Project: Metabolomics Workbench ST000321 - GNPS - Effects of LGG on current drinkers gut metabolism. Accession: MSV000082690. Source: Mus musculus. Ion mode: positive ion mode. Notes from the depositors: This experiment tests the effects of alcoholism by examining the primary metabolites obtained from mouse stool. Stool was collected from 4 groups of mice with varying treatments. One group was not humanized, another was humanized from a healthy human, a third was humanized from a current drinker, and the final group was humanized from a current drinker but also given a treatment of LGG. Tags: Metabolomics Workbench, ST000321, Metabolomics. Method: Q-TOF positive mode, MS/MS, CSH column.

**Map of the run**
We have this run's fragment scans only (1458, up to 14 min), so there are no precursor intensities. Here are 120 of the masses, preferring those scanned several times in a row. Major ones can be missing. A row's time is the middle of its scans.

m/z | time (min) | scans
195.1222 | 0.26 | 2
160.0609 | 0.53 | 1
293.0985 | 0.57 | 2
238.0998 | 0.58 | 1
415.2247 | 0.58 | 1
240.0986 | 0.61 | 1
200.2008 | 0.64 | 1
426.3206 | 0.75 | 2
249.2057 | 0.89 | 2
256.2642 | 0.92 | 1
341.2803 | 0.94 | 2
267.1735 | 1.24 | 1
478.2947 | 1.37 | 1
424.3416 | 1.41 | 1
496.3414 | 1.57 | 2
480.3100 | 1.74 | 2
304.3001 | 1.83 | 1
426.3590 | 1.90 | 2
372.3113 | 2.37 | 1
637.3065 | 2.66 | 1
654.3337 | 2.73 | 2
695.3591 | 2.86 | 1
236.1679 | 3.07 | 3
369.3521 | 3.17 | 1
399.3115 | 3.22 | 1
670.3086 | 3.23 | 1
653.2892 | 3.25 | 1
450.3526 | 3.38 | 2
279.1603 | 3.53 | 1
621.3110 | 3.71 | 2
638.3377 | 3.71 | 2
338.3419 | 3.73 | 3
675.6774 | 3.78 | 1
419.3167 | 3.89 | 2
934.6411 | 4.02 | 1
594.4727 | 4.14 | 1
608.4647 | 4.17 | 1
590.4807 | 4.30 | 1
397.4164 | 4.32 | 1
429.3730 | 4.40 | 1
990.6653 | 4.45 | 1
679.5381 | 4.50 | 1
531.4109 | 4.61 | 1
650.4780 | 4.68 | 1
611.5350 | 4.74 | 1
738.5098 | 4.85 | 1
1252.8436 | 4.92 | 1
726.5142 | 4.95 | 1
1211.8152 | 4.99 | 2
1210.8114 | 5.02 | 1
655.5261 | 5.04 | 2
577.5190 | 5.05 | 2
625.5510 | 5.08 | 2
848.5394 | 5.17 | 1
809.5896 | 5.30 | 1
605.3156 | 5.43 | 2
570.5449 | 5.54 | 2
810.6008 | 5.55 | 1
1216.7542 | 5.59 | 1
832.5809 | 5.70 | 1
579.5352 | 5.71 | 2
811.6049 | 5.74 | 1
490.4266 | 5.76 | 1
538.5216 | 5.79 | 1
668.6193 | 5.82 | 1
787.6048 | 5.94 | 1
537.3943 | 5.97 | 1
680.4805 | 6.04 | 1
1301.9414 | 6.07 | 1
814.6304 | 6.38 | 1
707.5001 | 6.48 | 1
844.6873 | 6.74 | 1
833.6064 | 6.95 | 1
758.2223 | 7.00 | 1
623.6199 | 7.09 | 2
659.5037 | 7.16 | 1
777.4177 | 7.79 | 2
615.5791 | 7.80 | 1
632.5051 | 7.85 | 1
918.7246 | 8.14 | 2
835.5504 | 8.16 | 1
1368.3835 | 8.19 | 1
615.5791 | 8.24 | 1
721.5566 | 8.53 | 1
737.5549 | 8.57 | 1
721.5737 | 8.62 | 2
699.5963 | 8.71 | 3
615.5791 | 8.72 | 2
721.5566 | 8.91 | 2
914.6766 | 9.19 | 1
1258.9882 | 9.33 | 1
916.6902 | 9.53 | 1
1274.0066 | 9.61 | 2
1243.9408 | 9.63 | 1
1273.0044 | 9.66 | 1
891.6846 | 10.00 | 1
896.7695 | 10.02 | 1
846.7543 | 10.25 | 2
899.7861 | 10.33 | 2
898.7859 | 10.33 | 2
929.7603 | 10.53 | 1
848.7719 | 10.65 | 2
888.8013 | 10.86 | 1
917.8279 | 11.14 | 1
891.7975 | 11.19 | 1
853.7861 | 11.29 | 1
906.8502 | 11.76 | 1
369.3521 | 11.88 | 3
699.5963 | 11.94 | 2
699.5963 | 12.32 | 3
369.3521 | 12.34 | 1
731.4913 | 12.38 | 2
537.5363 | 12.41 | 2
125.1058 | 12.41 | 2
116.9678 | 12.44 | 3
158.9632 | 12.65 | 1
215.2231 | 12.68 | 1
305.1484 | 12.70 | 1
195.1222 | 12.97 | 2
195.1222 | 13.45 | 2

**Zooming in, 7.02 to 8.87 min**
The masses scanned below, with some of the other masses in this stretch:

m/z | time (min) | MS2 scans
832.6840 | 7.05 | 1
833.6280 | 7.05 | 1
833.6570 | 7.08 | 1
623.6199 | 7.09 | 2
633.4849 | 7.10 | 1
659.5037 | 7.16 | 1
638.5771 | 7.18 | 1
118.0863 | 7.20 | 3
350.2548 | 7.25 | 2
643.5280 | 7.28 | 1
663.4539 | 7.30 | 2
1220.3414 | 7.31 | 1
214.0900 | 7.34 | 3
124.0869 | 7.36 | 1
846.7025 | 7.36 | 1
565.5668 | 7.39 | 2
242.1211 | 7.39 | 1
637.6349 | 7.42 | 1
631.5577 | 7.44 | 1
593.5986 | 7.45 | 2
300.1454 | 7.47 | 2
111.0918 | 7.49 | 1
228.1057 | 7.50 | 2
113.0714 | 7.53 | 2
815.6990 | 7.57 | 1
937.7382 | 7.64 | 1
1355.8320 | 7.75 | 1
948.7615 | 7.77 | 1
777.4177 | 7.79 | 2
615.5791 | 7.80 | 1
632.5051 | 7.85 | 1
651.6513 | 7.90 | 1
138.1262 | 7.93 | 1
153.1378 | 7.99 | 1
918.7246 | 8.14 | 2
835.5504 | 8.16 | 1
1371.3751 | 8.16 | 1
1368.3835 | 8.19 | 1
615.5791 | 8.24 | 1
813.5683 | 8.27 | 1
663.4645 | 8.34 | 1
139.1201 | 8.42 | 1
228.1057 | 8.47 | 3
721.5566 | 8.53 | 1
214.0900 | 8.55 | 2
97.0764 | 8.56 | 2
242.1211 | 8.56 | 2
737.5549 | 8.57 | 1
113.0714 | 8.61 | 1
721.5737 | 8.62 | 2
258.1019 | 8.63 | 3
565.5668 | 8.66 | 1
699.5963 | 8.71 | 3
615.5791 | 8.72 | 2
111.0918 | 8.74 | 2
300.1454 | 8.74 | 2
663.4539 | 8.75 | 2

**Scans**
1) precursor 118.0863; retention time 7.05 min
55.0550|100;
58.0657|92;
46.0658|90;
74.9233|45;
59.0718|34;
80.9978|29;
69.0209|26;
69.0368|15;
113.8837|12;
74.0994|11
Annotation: The ion is C5H12NO2+. Estimated probability 1.00. Class: Carboxylic acids and derivatives.

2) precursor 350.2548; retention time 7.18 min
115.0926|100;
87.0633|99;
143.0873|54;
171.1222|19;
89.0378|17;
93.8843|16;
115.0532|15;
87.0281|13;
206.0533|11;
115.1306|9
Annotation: Small ions: 89.0378 C7H5+.

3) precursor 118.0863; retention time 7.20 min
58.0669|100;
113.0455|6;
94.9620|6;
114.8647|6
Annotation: The ion is C5H12NO2+. Some main peaks are unassigned, so the spectrum may be mixed.

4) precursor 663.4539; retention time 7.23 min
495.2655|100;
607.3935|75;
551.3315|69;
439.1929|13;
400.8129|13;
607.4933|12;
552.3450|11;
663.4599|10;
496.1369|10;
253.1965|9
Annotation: The ion is C42H64O4P+. A better scan would help confirm this.

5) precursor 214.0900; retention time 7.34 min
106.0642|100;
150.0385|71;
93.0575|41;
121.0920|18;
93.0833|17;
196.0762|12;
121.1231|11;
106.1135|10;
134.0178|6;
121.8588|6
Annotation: Likely formula C10H15NO2S ([M+H]+, ion C10H16NO2S+). Estimated probability 0.77.

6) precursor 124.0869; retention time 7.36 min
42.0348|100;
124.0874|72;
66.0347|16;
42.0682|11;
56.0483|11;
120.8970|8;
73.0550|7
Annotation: Ion formula probably C6H10N3+.

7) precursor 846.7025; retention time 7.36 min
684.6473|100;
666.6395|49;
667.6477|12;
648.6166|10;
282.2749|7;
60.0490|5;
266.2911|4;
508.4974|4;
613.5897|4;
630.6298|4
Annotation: Likely formula C48H95NO10 ([M+H]+, ion C48H96NO10+). Estimated probability 0.92.

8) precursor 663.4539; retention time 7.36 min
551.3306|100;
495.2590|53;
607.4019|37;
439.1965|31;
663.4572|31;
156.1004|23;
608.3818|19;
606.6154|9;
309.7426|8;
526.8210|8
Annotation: The ion is C42H64O4P+.

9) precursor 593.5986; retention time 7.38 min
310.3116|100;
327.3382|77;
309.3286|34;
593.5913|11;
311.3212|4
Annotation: The ion is C38H77N2O2+. A better scan would help confirm this.

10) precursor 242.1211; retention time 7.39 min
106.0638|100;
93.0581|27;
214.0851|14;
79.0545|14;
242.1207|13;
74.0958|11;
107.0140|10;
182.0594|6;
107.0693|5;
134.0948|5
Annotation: Ion formula probably C12H20NO2S+. This spectrum alone may not be enough to confirm it.

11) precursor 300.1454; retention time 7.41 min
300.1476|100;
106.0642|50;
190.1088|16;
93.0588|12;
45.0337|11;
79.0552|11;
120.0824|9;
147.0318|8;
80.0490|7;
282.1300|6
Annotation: Mass differences fit C6H12O6 to 120.0824. Small ions: 106.0642 C7H8N+, 80.0490 C5H6N+, 45.0337 C2H5O+.

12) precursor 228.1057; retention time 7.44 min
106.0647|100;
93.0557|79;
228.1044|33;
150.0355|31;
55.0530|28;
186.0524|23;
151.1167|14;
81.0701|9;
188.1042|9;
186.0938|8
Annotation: Ion formula probably C11H18NO2S+. A better scan would help confirm this.

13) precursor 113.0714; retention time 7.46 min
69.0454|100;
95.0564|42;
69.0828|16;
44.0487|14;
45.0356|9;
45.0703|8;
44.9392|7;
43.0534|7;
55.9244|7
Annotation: Likely formula C5H8N2O ([M+H]+, ion C5H9N2O+). Estimated probability 0.91.
Candidates for C5H8N2O [M+H]+, with the chance of each:
- OCCn1ccnc1 0.39
- 2-pyrazol-1-ylethanol, OCCn1cccn1 0.06
- none of these 0.55

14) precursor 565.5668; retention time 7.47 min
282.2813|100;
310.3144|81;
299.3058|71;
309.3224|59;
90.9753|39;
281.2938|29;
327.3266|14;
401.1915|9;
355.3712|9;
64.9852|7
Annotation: Ion formula probably C36H73N2O2+. A better scan would help confirm this.

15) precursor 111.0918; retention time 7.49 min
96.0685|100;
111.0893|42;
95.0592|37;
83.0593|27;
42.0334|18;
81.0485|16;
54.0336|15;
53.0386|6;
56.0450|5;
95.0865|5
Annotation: The ion is C6H11N2+. Estimated probability 1.00. Class: Azoles.

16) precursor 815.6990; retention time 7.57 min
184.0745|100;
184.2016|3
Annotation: [M+H]+ of SM 42:1;O2, C47H95N2O6P (rule-based lipid annotation).

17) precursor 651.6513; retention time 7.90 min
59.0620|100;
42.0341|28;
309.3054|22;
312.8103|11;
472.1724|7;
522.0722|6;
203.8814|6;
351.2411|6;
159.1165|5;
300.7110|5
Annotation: Small ions: 159.1165 C12H15+, 42.0341 C2H4N+.

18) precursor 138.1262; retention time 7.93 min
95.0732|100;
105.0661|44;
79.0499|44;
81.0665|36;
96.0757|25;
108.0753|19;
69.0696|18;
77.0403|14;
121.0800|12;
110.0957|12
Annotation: Small ions: 110.0957 C7H12N+, 69.0696 C5H9+.

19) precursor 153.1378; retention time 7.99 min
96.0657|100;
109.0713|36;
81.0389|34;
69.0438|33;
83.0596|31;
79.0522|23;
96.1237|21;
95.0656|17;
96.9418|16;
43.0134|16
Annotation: Small ions: 83.0596 C4H7N2+.

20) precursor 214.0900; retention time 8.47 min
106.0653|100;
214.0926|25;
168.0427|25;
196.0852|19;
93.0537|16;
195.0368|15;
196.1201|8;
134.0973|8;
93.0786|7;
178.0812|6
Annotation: Likely formula C10H15NO2S ([M+H]+, ion C10H16NO2S+). A better scan would help confirm this. Estimated probability 0.87.

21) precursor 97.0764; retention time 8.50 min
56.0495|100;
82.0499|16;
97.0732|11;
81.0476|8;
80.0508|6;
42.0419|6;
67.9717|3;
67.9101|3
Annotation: The ion is C5H9N2+. A better scan would help confirm this. Estimated probability 0.97.

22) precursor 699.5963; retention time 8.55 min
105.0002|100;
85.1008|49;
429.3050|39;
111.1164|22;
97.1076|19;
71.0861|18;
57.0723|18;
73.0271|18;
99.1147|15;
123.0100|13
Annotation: Ion formula probably C42H83O5S+. A better scan would help confirm this. Estimated probability 0.71.
Candidates for C42H82O5S [M+H]+, with the chance of each:
- octadecyl 3-(3-octadecoxy-3-oxopropyl)sulfinylpropanoate, CCCCCCCCCCCCCCCCCCOC(=O)CCS(=O)CCC(=O)OCCCCCCCCCCCCCCCCCC 0.17
- none of these 0.83

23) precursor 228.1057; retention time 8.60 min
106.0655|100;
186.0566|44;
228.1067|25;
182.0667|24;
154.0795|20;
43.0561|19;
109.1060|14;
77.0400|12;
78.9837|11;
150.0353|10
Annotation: Ion formula probably C11H18NO2S+. A better scan would help confirm this.

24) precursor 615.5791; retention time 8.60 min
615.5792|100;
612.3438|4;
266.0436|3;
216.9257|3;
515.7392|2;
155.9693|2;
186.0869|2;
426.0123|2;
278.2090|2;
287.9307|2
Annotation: Ion formula probably C38H76N2NaO2+. Another ion of the same compound would help confirm this.

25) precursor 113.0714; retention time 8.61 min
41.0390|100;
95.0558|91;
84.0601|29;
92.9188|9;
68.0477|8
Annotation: Ion formula probably C5H9N2O+. Some main peaks are unassigned, so the spectrum may be mixed.

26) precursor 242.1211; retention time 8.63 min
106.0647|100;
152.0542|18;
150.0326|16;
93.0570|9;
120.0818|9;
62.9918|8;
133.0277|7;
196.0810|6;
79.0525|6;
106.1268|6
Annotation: Likely formula C12H19NO2S ([M+H]+, ion C12H20NO2S+). A better scan would help confirm this. Estimated probability 0.90.

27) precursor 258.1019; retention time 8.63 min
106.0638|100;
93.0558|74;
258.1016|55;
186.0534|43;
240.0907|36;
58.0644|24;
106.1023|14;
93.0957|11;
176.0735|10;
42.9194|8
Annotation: Mass differences fit H2O to 240.0907. Small ions: 58.0644 C3H8N+.

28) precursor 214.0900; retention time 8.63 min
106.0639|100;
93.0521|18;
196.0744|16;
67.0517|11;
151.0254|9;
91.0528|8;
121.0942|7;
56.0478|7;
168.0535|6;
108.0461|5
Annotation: The ion is C10H16NO2S+. A better scan would help confirm this.

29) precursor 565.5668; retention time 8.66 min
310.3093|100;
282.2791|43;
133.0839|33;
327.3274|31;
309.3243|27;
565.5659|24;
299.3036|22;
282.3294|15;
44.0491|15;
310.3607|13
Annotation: Likely formula C36H72N2O2 ([M+H]+, ion C36H73N2O2+).

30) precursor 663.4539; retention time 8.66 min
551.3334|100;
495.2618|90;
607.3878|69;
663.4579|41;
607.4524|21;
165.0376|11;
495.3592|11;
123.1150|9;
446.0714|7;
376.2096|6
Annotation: Mass differences fit C4H8 to 607.3878. Ion formula probably C42H64O4P+. A better scan would help confirm this.

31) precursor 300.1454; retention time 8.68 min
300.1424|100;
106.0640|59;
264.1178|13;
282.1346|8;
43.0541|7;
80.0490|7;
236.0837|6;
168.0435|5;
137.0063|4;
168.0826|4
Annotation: Mass differences fit H2O to 282.1346. Small ions: 80.0490 C5H6N+, 43.0541 C3H7+.

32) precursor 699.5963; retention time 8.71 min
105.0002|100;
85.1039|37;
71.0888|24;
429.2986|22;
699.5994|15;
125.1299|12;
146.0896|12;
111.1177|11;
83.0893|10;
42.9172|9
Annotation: Ion formula probably C42H83O5S+. A better scan would help confirm this.

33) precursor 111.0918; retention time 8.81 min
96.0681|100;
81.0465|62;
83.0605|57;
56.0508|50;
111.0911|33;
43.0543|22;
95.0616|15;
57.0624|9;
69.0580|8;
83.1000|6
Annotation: The ion is C6H11N2+. Estimated probability 1.00.

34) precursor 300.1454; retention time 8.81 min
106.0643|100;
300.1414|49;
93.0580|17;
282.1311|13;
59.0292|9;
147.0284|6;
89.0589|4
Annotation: Small ions: 106.0643 C7H8N+. Candidate ion formulas, none certain: C14H22NO6+ 0.77. Top candidate: [M+H]+ of C14H21NO6.

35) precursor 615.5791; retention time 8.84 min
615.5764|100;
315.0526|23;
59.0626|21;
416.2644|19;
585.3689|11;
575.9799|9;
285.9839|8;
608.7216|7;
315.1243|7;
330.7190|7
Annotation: The ion is C38H76N2NaO2+. Another ion of the same compound would help confirm this.

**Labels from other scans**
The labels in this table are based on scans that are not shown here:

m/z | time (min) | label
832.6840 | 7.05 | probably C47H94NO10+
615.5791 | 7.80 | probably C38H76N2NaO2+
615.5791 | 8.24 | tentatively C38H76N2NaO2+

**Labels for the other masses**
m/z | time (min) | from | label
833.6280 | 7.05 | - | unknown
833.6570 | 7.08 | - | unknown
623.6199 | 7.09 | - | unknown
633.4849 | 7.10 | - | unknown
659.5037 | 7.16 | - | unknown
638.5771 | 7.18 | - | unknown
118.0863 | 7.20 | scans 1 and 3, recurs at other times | C5H12NO2+ (perhaps background, or a peak's tail)
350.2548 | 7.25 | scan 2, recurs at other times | unknown (perhaps background, or a peak's tail)
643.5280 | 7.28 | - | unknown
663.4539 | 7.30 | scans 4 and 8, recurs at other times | probably C42H64O4P+ (perhaps background, or a peak's tail)
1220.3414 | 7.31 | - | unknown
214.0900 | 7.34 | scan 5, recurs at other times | probably C10H15NO2S [M+H]+ (perhaps background, or a peak's tail)
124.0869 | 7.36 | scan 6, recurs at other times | tentatively C6H10N3+ (perhaps background, or a peak's tail)
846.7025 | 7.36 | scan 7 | probably C48H95NO10 [M+H]+
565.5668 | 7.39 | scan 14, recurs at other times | tentatively C36H73N2O2+ (perhaps background, or a peak's tail)
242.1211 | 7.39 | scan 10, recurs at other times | tentatively C12H20NO2S+ (perhaps background, or a peak's tail)
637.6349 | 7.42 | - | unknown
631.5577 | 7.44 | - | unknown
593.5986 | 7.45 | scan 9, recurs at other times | probably C38H77N2O2+ (perhaps background, or a peak's tail)
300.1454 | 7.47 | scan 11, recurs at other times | unknown (perhaps background, or a peak's tail)
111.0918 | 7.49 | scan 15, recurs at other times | C6H11N2+ (perhaps background, or a peak's tail)
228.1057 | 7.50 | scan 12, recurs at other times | tentatively C11H18NO2S+ (perhaps background, or a peak's tail)
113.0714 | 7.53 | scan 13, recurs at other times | probably C5H8N2O [M+H]+ (perhaps background, or a peak's tail)
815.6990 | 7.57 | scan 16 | SM 42:1;O2, C47H95N2O6P [M+H]+
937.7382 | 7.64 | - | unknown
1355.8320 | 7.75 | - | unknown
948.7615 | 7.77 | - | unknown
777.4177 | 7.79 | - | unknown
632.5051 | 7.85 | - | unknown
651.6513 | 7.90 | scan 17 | unknown
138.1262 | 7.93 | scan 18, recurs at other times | unknown (perhaps background, or a peak's tail)
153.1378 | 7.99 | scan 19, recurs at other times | unknown (perhaps background, or a peak's tail)
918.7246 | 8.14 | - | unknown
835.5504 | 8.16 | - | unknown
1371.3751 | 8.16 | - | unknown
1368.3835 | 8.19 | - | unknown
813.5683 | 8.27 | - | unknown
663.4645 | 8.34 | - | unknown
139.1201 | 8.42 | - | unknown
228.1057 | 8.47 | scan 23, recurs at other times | tentatively C11H18NO2S+ (perhaps background, or a peak's tail)
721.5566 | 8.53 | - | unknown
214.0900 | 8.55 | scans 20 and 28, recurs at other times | probably C10H15NO2S [M+H]+ (perhaps background, or a peak's tail)
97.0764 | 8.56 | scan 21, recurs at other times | probably C5H9N2+ (perhaps background, or a peak's tail)
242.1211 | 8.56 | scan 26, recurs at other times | probably C12H19NO2S [M+H]+ (perhaps background, or a peak's tail)
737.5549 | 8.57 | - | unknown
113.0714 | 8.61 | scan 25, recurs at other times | tentatively C5H9N2O+ (the spectrum may be mixed) (perhaps background, or a peak's tail)
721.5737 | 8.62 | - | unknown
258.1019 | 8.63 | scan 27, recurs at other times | unknown (perhaps background, or a peak's tail)
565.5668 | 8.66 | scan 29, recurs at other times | probably C36H72N2O2 [M+H]+ (perhaps background, or a peak's tail)
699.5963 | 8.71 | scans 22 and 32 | tentatively C42H83O5S+
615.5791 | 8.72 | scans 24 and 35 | tentatively C38H76N2NaO2+
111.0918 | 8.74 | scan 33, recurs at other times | C6H11N2+ (perhaps background, or a peak's tail)
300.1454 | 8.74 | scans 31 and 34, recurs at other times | unknown (perhaps background, or a peak's tail)
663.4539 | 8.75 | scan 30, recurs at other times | tentatively C42H64O4P+ (perhaps background, or a peak's tail)